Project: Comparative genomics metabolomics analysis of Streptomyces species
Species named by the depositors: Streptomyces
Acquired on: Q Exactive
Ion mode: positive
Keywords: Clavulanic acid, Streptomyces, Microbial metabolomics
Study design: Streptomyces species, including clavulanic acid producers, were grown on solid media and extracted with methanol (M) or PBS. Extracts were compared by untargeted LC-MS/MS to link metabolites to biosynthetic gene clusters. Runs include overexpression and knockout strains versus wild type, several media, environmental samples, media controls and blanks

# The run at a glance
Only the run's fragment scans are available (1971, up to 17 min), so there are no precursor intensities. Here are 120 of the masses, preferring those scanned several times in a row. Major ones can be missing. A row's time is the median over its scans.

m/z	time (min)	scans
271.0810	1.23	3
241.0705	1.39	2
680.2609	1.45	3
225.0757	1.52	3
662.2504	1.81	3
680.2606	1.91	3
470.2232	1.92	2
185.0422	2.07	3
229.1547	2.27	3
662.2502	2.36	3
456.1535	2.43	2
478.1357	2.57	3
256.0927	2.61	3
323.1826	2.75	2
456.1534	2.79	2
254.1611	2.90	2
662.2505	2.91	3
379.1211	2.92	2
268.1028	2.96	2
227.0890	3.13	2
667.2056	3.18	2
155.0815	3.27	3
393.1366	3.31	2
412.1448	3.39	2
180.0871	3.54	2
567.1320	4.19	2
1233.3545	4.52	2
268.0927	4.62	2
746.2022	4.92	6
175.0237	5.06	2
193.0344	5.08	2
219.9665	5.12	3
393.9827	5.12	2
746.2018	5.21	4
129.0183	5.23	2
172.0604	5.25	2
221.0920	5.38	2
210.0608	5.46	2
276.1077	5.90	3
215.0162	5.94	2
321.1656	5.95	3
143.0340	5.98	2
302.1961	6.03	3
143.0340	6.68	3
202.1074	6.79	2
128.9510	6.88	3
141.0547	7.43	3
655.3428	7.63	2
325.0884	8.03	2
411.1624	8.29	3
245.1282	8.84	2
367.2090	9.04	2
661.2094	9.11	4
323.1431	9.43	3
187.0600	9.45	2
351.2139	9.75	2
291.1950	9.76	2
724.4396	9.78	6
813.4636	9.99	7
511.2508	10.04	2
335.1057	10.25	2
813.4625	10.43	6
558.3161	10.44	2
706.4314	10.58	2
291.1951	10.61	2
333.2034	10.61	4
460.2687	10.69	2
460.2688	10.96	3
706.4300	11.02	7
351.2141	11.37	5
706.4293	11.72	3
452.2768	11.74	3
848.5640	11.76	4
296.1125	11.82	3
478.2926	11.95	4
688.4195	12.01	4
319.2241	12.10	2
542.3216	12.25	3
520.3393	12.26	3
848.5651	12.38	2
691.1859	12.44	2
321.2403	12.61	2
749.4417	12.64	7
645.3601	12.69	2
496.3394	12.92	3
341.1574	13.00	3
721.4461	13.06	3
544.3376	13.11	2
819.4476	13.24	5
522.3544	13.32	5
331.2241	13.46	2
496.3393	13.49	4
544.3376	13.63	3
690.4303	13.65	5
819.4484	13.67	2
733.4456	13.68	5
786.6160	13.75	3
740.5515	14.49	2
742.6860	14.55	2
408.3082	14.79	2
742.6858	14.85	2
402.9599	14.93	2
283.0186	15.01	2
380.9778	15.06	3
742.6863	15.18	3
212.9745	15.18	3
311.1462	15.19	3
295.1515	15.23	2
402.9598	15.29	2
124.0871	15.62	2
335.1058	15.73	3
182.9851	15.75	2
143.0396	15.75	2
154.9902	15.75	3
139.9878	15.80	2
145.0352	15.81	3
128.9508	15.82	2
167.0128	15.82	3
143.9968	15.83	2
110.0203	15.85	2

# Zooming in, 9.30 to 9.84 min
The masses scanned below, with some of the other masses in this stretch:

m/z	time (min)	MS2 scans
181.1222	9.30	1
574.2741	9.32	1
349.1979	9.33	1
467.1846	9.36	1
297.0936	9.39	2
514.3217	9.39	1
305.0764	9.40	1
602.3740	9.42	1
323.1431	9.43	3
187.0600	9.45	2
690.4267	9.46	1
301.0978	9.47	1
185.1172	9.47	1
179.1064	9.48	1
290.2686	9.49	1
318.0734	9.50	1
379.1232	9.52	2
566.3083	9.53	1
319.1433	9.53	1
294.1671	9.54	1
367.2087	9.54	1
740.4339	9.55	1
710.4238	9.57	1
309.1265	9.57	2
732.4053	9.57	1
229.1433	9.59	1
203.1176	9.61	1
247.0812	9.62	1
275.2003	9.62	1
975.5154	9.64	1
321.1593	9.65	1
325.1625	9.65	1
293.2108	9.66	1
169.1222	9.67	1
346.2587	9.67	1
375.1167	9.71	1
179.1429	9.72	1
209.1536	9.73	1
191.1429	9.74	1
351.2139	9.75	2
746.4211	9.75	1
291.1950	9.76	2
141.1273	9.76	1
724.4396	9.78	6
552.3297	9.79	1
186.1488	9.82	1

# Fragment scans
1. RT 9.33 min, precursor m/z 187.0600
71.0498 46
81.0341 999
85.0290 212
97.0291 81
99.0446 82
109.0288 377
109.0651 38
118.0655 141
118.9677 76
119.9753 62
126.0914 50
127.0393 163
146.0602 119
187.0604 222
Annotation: Composition C8H11O5+; not identified further. (p = 1.00).
Fragment ions:
m/z 187.0604 C8H11O5+ precursor
m/z 127.0393 C6H7O3+ (loss of C2H4O2)
m/z 109.0288 C6H5O2+ (loss of C2H6O3)
m/z 99.0446 C5H7O2+ (loss of C3H4O3)
m/z 97.0291 C5H5O2+ (loss of C3H6O3)
m/z 85.0290 C4H5O2+
m/z 81.0341 C5H5O+
m/z 71.0498 C4H7O+
Ranked candidates for C8H12O6 [M+H-H2O]+:
CC(=O)OC1C(O)C2COC(O2)C1O 24%
CC(=O)OC1C2OCC(O2)C(O)C1O 17%
other 59%

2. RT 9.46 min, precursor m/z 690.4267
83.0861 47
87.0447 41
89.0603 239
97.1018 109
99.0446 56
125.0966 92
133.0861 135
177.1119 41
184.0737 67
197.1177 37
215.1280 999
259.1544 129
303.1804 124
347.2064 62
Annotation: Likely formula C31H60O15 ([M+NH4]+, ion C31H64NO15+). (p = 0.96).
Fragment ions:
m/z 347.2064 C17H31O7+
m/z 303.1804 C15H27O6+
m/z 259.1544 C13H23O5+
m/z 215.1280 C11H19O4+
m/z 177.1119 C8H17O4+
m/z 133.0861 C6H13O3+
m/z 125.0966 C8H13O+
m/z 99.0446 C5H7O2+
m/z 97.1018 C7H13+
m/z 89.0603 C4H9O2+
m/z 87.0447 C4H7O2+
m/z 83.0861 C6H11+
Ranked candidates for C31H60O15 [M+NH4]+:
O=C(O)CCCCCCCC(=O)OCCOCCOCCOCCOCCOCCOCCOCCOCCOCCOCCO (in silico) 20%
other 80%

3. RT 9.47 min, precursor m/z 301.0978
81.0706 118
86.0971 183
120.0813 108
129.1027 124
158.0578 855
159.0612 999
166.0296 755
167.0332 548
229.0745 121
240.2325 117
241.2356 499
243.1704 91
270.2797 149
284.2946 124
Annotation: Low-mass fragments fit 129.1027 C6H13N2O+, 120.0813 C8H10N+, 86.0971 C5H12N+, 81.0706 C6H9+. Commonly read as 86.0971 (leucine or isoleucine immonium), though other structures fit. Formula: undetermined. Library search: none.

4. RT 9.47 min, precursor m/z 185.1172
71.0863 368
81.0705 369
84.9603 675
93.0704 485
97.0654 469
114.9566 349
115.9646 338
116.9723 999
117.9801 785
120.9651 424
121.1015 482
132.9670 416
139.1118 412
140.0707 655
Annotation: Composition C10H17O3+; not identified further. Much of the strong signal is not assigned to this ion.

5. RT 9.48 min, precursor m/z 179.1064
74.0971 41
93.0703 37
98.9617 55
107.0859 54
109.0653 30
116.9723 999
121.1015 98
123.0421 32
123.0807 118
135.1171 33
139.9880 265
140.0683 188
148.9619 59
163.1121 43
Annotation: Composition C11H15O2+; not identified further. Much of the strong signal is not assigned to this ion.

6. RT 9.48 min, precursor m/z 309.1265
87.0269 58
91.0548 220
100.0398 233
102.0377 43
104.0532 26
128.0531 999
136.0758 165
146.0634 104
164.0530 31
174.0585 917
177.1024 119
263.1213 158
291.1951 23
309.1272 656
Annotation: Likely benzylpenilloic acid, CC1(C)SC(CNC(=O)Cc2ccccc2)NC1C(=O)O (C15H20N2O3S, [M+H]+). (p = 0.78). Likely class: Carboxylic acids and derivatives.
Fragment ions:
m/z 309.1272 C15H21N2O3S+ precursor
m/z 263.1213 C14H19N2OS+ (loss of CH2O2)
m/z 177.1024 C10H13N2O+
m/z 174.0585 C7H12NO2S+ from *CC1NC(C(=O)O)C(C)(C)S1
m/z 146.0634 C6H12NOS+
m/z 136.0758 C8H10NO+ from *NC(=O)Cc1ccccc1
m/z 128.0531 C6H10NS+
m/z 102.0377 C4H8NS+
m/z 100.0398 C4H6NO2+
m/z 91.0548 C7H7+ benzyl/tropylium
m/z 87.0269 C4H7S+
Ranked candidates for C15H20N2O3S [M+H]+:
benzylpenilloic acid, CC1(C)SC(CNC(=O)Cc2ccccc2)NC1C(=O)O 78%
other 22%

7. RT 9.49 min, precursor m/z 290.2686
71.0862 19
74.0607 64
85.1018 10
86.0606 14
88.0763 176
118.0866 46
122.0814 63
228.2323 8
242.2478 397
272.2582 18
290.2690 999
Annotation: Best ion formula, uncertain: C16H36NO3+. (p = 0.50).
Fragment ions:
m/z 290.2690 C16H36NO3+ precursor
m/z 242.2478 C15H32NO+ (loss of CH4O2)
m/z 122.0814 C4H12NO3+
m/z 118.0866 C5H12NO2+
m/z 88.0763 C4H10NO+
m/z 74.0607 C3H8NO+
m/z 71.0862 C5H11+

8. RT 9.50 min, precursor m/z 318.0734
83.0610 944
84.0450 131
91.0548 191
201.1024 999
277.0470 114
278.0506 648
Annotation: Low-mass fragments fit 91.0548 C7H7+, 84.0450 C4H6NO+, 83.0610 C4H7N2+. Commonly read as 91.0548 (benzyl or tropylium), though other structures fit. Formula: undetermined. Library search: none.

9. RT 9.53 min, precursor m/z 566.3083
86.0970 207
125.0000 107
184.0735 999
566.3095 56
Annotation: Low-mass fragments fit 86.0970 C5H12N+. Formula candidates: C31H45NNaO7+ 0.35. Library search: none.

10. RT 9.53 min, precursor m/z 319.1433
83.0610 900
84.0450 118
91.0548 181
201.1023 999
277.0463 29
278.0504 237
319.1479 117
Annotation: Low-mass fragments fit 91.0548 C7H7+, 84.0450 C4H6NO+, 83.0610 C4H7N2+. Commonly read as 91.0548 (benzyl or tropylium), though other structures fit. Formula candidates: C20H19N2O2+ 0.33. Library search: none.

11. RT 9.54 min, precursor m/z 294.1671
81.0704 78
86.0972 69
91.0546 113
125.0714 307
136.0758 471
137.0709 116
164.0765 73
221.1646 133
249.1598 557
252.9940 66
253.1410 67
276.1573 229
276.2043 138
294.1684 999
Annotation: Losses from the precursor: H2O to 276.1573. Low-mass fragments fit 91.0546 C7H7+, 86.0972 C5H12N+, 81.0704 C6H9+. Commonly read as 91.0546 (benzyl or tropylium), though other structures fit. Formula: undetermined. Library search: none.

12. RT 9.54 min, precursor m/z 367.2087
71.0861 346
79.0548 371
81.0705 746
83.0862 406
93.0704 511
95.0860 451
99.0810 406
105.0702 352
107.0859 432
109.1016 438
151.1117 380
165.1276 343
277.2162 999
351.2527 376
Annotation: Best ion formula, uncertain: C18H32NaO6+. This spectrum alone may not be enough to confirm it. (p = 0.69).
Fragment ions:
m/z 165.1276 C11H17O+
m/z 151.1117 C10H15O+
m/z 109.1016 C8H13+
m/z 107.0859 C8H11+
m/z 105.0702 C8H9+
m/z 99.0810 C6H11O+
m/z 95.0860 C7H11+
m/z 93.0704 C7H9+
m/z 83.0862 C6H11+
m/z 81.0705 C6H9+
m/z 79.0548 C6H7+
m/z 71.0861 C5H11+

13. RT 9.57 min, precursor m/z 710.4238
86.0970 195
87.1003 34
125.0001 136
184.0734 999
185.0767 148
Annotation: Tentatively CCCCCOC(=O)CCCCCCC(=O)OCC(COP(=O)([O-])OCC[N+](C)(C)C)OC(=O)CCCCCCC(=O)OCCCCC or a related isomer (C34H64NO12P, [M+H]+). (p = 0.52). Likely class: Glycerophospholipids.
Fragment ions:
m/z 184.0734 C5H15NO4P+
m/z 125.0001 C2H6O4P+
m/z 86.0970 C5H12N+
Ranked candidates for C34H64NO12P [M+H]+:
CCCCCOC(=O)CCCCCCC(=O)OCC(COP(=O)([O-])OCC[N+](C)(C)C)OC(=O)CCCCCCC(=O)OCCCCC 26%
CCCCCCCCOC(=O)CCCCCCCC(=O)OCC(COP(=O)([O-])OCC[N+](C)(C)C)OC(=O)CCCCCCCC(=O)O (in silico) 3%
other 71%

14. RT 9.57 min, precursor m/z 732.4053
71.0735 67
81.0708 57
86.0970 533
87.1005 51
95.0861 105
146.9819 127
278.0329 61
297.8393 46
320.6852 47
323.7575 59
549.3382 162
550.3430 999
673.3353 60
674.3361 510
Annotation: Comes out with scan 13, and together they fit one molecule, C34H64NO12P, as [M+H]+ there and [M+Na]+ here. Tentatively CCCCCOC(=O)CCCCCCC(=O)OCC(COP(=O)([O-])OCC[N+](C)(C)C)OC(=O)CCCCCCC(=O)OCCCCC or a related isomer (C34H64NO12P, [M+Na]+). (p = 0.52). Likely class: Glycerophospholipids. Another ion of the same compound would help confirm this.
Fragment ions:
m/z 673.3353 C31H55NaO12P+ (loss of C3H9N)
m/z 146.9819 C2H5NaO4P+
m/z 95.0861 C7H11+
m/z 86.0970 C5H12N+
m/z 81.0708 C6H9+

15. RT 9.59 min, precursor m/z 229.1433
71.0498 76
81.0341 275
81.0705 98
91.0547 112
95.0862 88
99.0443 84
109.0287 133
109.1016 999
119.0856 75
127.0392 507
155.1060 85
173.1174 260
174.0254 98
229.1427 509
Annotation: Likely formula C12H20O4 ([M+H]+, ion C12H21O4+). (p = 0.86).
Fragment ions:
m/z 229.1427 C12H21O4+ precursor
m/z 173.1174 C9H17O3+ (loss of C3H4O)
m/z 127.0392 C6H7O3+
m/z 119.0856 C9H11+
m/z 109.1016 C8H13+
m/z 109.0287 C6H5O2+
m/z 99.0443 C5H7O2+
m/z 95.0862 C7H11+
m/z 91.0547 C7H7+
m/z 81.0705 C6H9+
m/z 81.0341 C5H5O+
m/z 71.0498 C4H7O+

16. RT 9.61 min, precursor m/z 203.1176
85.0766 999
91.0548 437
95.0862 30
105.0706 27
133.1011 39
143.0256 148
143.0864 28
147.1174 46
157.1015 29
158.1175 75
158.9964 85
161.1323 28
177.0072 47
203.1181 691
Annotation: Likely formula C12H14N2O ([M+H]+, ion C12H15N2O+). (p = 0.80).
Fragment ions:
m/z 203.1181 C12H15N2O+ precursor
m/z 147.1174 C11H15+ (loss of CN2O)
m/z 91.0548 C7H7+
m/z 85.0766 C4H9N2+

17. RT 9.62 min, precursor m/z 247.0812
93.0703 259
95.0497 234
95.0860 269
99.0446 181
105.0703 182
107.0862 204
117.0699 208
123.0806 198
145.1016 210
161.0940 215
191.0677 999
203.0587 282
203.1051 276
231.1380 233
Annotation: Elutes with scan 16, and the two masses fit one molecule, C12H14N2O, as [M+H]+ there and [M+2Na-H]+ here. Without that clue: Low-mass fragments fit 107.0862 C8H11+, 99.0446 C5H7O2+, 95.0497 C6H7O+. Formula: undetermined. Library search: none.

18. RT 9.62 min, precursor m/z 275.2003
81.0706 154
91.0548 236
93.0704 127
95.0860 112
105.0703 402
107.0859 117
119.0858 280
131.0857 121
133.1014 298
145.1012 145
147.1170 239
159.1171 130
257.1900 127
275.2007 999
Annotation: Composition C18H27O2+; not identified further. (p = 1.00). Likely class: Fatty Acyls.
Fragment ions:
m/z 275.2007 C18H27O2+ precursor
m/z 257.1900 C18H25O+ (loss of H2O)
m/z 159.1171 C12H15+
m/z 147.1170 C11H15+
m/z 145.1012 C11H13+
m/z 133.1014 C10H13+
m/z 131.0857 C10H11+
m/z 119.0858 C9H11+
m/z 107.0859 C8H11+
m/z 105.0703 C8H9+
m/z 95.0860 C7H11+
m/z 93.0704 C7H9+
m/z 91.0548 C7H7+
m/z 81.0706 C6H9+

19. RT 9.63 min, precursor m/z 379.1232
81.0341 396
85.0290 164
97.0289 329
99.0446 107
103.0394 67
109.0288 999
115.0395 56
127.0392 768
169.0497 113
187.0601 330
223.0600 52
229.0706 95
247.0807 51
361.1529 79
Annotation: Likely formula C15H22O11 ([M+H]+, ion C15H23O11+). (p = 0.83).
Fragment ions:
m/z 229.0706 C10H13O6+
m/z 187.0601 C8H11O5+
m/z 169.0497 C8H9O4+
m/z 127.0392 C6H7O3+
m/z 115.0395 C5H7O3+
m/z 109.0288 C6H5O2+
m/z 103.0394 C4H7O3+
m/z 99.0446 C5H7O2+
m/z 97.0289 C5H5O2+
m/z 85.0290 C4H5O2+
m/z 81.0341 C5H5O+

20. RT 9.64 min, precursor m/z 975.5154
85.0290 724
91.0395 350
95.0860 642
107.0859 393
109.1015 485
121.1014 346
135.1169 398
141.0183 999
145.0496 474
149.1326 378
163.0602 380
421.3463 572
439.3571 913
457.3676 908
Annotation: Likely formula C48H78O20 ([M+H]+, ion C48H79O20+). (p = 0.93).
Fragment ions:
m/z 457.3676 C30H49O3+
m/z 439.3571 C30H47O2+
m/z 163.0602 C6H11O5+
m/z 149.1326 C11H17+
m/z 145.0496 C6H9O4+
m/z 141.0183 C6H5O4+
m/z 135.1169 C10H15+
m/z 121.1014 C9H13+
m/z 109.1015 C8H13+
m/z 107.0859 C8H11+
m/z 95.0860 C7H11+
m/z 91.0395 C3H7O3+
m/z 85.0290 C4H5O2+

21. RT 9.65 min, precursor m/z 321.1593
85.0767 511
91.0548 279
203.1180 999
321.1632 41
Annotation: Likely formula C20H20N2O2 ([M+H]+, ion C20H21N2O2+). (p = 0.90).
Fragment ions:
m/z 321.1632 C20H21N2O2+ precursor
m/z 203.1180 C12H15N2O+
m/z 91.0548 C7H7+
m/z 85.0767 C4H9N2+
Ranked candidates for C20H20N2O2 [M+H]+:
O=C(Cc1ccccc1)N1CC(=O)N2CCc3ccccc3C2C1 7%
Befuraline, O=C(c1cc2ccccc2o1)N1CCN(Cc2ccccc2)CC1 6%
other 87%

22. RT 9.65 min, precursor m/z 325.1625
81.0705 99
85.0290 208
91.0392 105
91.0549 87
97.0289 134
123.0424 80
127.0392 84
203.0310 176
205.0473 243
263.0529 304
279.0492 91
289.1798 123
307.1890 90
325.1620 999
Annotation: Low-mass fragments fit 127.0392 C6H7O3+, 97.0289 C5H5O2+, 91.0549 C7H7+, 91.0392 C3H7O3+, 85.0290 C4H5O2+, 81.0705 C6H9+. Commonly read as 91.0549 (benzyl or tropylium), though other structures fit. Formula: undetermined. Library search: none.

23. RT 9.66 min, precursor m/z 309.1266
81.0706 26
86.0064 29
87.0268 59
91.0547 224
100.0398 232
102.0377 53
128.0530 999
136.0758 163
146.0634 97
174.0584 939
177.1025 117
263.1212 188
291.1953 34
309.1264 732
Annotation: Likely benzylpenilloic acid, CC1(C)SC(CNC(=O)Cc2ccccc2)NC1C(=O)O (C15H20N2O3S, [M+H]+). (p = 0.78). Likely class: Carboxylic acids and derivatives.
Fragment ions:
m/z 309.1264 C15H21N2O3S+ precursor
m/z 263.1212 C14H19N2OS+ (loss of CH2O2)
m/z 177.1025 C10H13N2O+
m/z 174.0584 C7H12NO2S+ from *CC1NC(C(=O)O)C(C)(C)S1
m/z 146.0634 C6H12NOS+
m/z 136.0758 C8H10NO+ from *NC(=O)Cc1ccccc1
m/z 128.0530 C6H10NS+
m/z 102.0377 C4H8NS+
m/z 100.0398 C4H6NO2+
m/z 91.0547 C7H7+ benzyl/tropylium
m/z 87.0268 C4H7S+
Ranked candidates for C15H20N2O3S [M+H]+:
benzylpenilloic acid, CC1(C)SC(CNC(=O)Cc2ccccc2)NC1C(=O)O 78%
other 22%

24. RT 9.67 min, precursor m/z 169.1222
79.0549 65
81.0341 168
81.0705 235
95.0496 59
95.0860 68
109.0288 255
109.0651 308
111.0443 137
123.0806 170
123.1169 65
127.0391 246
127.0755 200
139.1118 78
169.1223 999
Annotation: Likely formula C10H16O2 ([M+H]+, ion C10H17O2+). (p = 0.97).
Fragment ions:
m/z 169.1223 C10H17O2+ precursor
m/z 139.1118 C9H15O+ (loss of CH2O)
m/z 127.0755 C7H11O2+ (loss of C3H6)
m/z 123.1169 C9H15+ (loss of CH2O2)
m/z 123.0806 C8H11O+ (loss of C2H6O)
m/z 111.0443 C6H7O2+ (loss of C4H10)
m/z 109.0651 C7H9O+ (loss of C3H8O)
m/z 95.0860 C7H11+ (loss of C3H6O2)
m/z 95.0496 C6H7O+ (loss of C4H10O)
m/z 81.0705 C6H9+ (loss of C4H8O2)
m/z 81.0341 C5H5O+ (loss of C5H12O)
m/z 79.0549 C6H7+ (loss of C4H10O2)

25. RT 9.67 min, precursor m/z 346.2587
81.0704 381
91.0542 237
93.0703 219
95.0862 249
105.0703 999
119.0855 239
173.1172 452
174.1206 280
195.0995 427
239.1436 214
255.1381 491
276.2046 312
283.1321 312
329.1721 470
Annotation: Best ion formula, uncertain: C18H36NO5+. (p = 0.88).
Fragment ions:
m/z 173.1172 C9H17O3+
m/z 119.0855 C9H11+
m/z 105.0703 C8H9+
m/z 95.0862 C7H11+
m/z 93.0703 C7H9+
m/z 91.0542 C7H7+
m/z 81.0704 C6H9+

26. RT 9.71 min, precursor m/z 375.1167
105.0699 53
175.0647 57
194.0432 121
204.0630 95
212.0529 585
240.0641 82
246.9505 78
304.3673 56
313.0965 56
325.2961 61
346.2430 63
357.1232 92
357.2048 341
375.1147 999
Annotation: Low-mass fragments fit 105.0699 C8H9+. Formula: undetermined. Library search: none.

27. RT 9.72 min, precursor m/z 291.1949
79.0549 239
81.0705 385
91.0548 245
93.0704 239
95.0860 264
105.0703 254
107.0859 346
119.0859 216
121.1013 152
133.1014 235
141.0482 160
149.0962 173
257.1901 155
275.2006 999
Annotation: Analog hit: FA 18:2;O3 | [M+H-2H2O]+ | delta -2.0157 | -H2. 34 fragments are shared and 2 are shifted. Ion formula C18H27O3+. The formula is firmer than the structure.
Fragment ions:
m/z 149.0962 C10H13O+
m/z 133.1014 C10H13+
m/z 121.1013 C9H13+
m/z 119.0859 C9H11+
m/z 107.0859 C8H11+
m/z 105.0703 C8H9+
m/z 95.0860 C7H11+
m/z 93.0704 C7H9+
m/z 91.0548 C7H7+
m/z 81.0705 C6H9+
m/z 79.0549 C6H7+

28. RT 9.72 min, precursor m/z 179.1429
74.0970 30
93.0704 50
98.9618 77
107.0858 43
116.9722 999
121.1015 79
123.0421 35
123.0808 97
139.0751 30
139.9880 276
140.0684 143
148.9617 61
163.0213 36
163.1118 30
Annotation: Composition C12H19O+; not identified further. This scan alone may not settle the call. Much of the strong signal is not assigned to this ion.

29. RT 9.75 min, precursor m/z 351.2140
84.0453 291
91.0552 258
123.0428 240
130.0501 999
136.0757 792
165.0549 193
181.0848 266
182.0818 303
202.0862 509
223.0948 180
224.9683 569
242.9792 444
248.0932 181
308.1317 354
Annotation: Low-mass fragments fit 136.0757 C8H10NO+, 130.0501 C5H8NO3+. Commonly read as 136.0757 (tyrosine immonium), though other structures fit. Formula: undetermined. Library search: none.

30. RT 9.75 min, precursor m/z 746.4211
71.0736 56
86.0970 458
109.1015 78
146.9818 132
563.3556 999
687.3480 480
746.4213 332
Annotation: Low-mass fragments fit 109.1015 C8H13+, 86.0970 C5H12N+. Formula candidates: C35H66NNaO12P+ 0.23. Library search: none.

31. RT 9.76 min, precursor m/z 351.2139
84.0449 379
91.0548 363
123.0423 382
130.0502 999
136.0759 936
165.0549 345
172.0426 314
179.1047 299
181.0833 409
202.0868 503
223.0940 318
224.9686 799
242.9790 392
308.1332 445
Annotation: Low-mass fragments fit 136.0759 C8H10NO+, 130.0502 C5H8NO3+, 91.0548 C7H7+, 84.0449 C4H6NO+. Commonly read as 136.0759 (tyrosine immonium), 91.0548 (benzyl or tropylium), 84.0449 (glutamate or glutamine fragment), though other structures fit. Formula: undetermined. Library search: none.

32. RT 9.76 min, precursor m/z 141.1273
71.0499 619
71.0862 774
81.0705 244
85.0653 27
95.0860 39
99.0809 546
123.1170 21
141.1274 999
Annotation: Likely formula C9H16O ([M+H]+, ion C9H17O+). (p = 0.75).
Fragment ions:
m/z 141.1274 C9H17O+ precursor
m/z 99.0809 C6H11O+ (loss of C3H6)
m/z 95.0860 C7H11+ (loss of C2H6O)
m/z 81.0705 C6H9+ (loss of C3H8O)
m/z 71.0862 C5H11+ (loss of C4H6O)
m/z 71.0499 C4H7O+ (loss of C5H10)
Ranked candidates for C9H16O [M+H]+:
1-Nonen-4-one, C=CCC(=O)CCCCC 12%
other 88%

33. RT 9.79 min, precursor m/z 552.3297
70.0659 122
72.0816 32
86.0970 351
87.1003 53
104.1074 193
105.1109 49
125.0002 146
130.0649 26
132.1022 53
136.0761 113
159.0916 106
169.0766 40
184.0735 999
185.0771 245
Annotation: A weak lead: PC 18:1;O, C26H50NO9P, [M+H]+. (p = 0.71).
Fragment ions:
m/z 184.0735 C5H15NO4P+
m/z 136.0761 C8H10NO+
m/z 132.1022 C6H14NO2+
m/z 125.0002 C2H6O4P+
m/z 104.1074 C5H14NO+
m/z 86.0970 C5H12N+
m/z 70.0659 C4H8N+

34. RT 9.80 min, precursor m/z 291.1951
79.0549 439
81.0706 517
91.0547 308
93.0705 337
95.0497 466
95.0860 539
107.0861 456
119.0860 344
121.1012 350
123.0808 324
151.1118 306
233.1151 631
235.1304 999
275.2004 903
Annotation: Composition C18H27O3+; not identified further. (p = 0.98).
Fragment ions:
m/z 151.1118 C10H15O+
m/z 123.0808 C8H11O+
m/z 121.1012 C9H13+
m/z 119.0860 C9H11+
m/z 107.0861 C8H11+
m/z 95.0860 C7H11+
m/z 95.0497 C6H7O+
m/z 93.0705 C7H9+
m/z 91.0547 C7H7+
m/z 81.0706 C6H9+
m/z 79.0549 C6H7+

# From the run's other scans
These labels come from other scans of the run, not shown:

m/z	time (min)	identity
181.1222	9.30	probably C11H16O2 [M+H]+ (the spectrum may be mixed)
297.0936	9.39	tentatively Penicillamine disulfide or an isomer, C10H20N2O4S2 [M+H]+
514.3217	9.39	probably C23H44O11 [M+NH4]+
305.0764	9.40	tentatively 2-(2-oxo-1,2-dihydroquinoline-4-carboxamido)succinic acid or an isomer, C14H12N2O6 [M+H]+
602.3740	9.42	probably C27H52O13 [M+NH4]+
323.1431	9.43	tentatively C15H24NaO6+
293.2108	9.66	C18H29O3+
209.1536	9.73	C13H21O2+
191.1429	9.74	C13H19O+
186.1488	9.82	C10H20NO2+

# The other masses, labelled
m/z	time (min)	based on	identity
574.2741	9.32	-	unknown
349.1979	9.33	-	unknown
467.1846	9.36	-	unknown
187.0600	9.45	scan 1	C8H11O5+
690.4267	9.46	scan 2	probably C31H60O15 [M+NH4]+
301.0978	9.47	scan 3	unknown
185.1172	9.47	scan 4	probably C10H17O3+ (the spectrum may be mixed)
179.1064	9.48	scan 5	probably C11H15O2+ (the spectrum may be mixed)
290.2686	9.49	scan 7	tentatively C16H36NO3+
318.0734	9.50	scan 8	unknown
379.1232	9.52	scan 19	probably C15H22O11 [M+H]+
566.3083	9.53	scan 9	unknown
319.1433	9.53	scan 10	unknown
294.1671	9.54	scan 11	unknown
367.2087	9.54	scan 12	tentatively C18H32NaO6+
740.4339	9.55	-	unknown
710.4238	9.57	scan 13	tentatively CCCCCOC(=O)CCCCCCC(=O)OCC(COP(=O)([O-])OCC[N+](C)(C)C)OC(=O)CCCCCCC(=O)OCCCCC or an isomer, C34H64NO12P [M+H]+
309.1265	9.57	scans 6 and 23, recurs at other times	likely benzylpenilloic acid, C15H20N2O3S [M+H]+ (perhaps background, or a peak's tail)
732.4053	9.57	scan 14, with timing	probably [M+Na]+ of the molecule that gives 710.4238 (C34H64NO12P)
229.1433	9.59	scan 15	probably C12H20O4 [M+H]+
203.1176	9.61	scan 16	probably C12H14N2O [M+H]+
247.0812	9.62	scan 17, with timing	probably [M+2Na-H]+ of the molecule that gives 203.1176 (C12H14N2O)
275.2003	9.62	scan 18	C18H27O2+
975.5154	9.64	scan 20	probably C48H78O20 [M+H]+
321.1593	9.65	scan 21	probably C20H20N2O2 [M+H]+
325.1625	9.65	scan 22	unknown
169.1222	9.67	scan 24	probably C10H16O2 [M+H]+
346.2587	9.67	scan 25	tentatively C18H36NO5+
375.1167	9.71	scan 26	unknown
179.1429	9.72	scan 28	probably C12H19O+ (the spectrum may be mixed)
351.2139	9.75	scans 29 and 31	unknown
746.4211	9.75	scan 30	unknown
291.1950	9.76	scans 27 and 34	C18H27O3+
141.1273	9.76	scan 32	probably C9H16O [M+H]+
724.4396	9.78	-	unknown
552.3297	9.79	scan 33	tentatively PC 18:1;O, C26H50NO9P [M+H]+

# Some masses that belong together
- At 9.57 min, 2 masses probably come from one molecule, tentatively CCCCCOC(=O)CCCCCCC(=O)OCC(COP(=O)([O-])OCC[N+](C)(C)C)OC(=O)CCCCCCC(=O)OCCCCC or an isomer (C34H64NO12P): 710.4238 [M+H]+ and 732.4053 [M+Na]+.
- At 9.61 min, 2 masses probably come from one molecule, C12H14N2O: 203.1176 [M+H]+ and 247.0812 [M+2Na-H]+.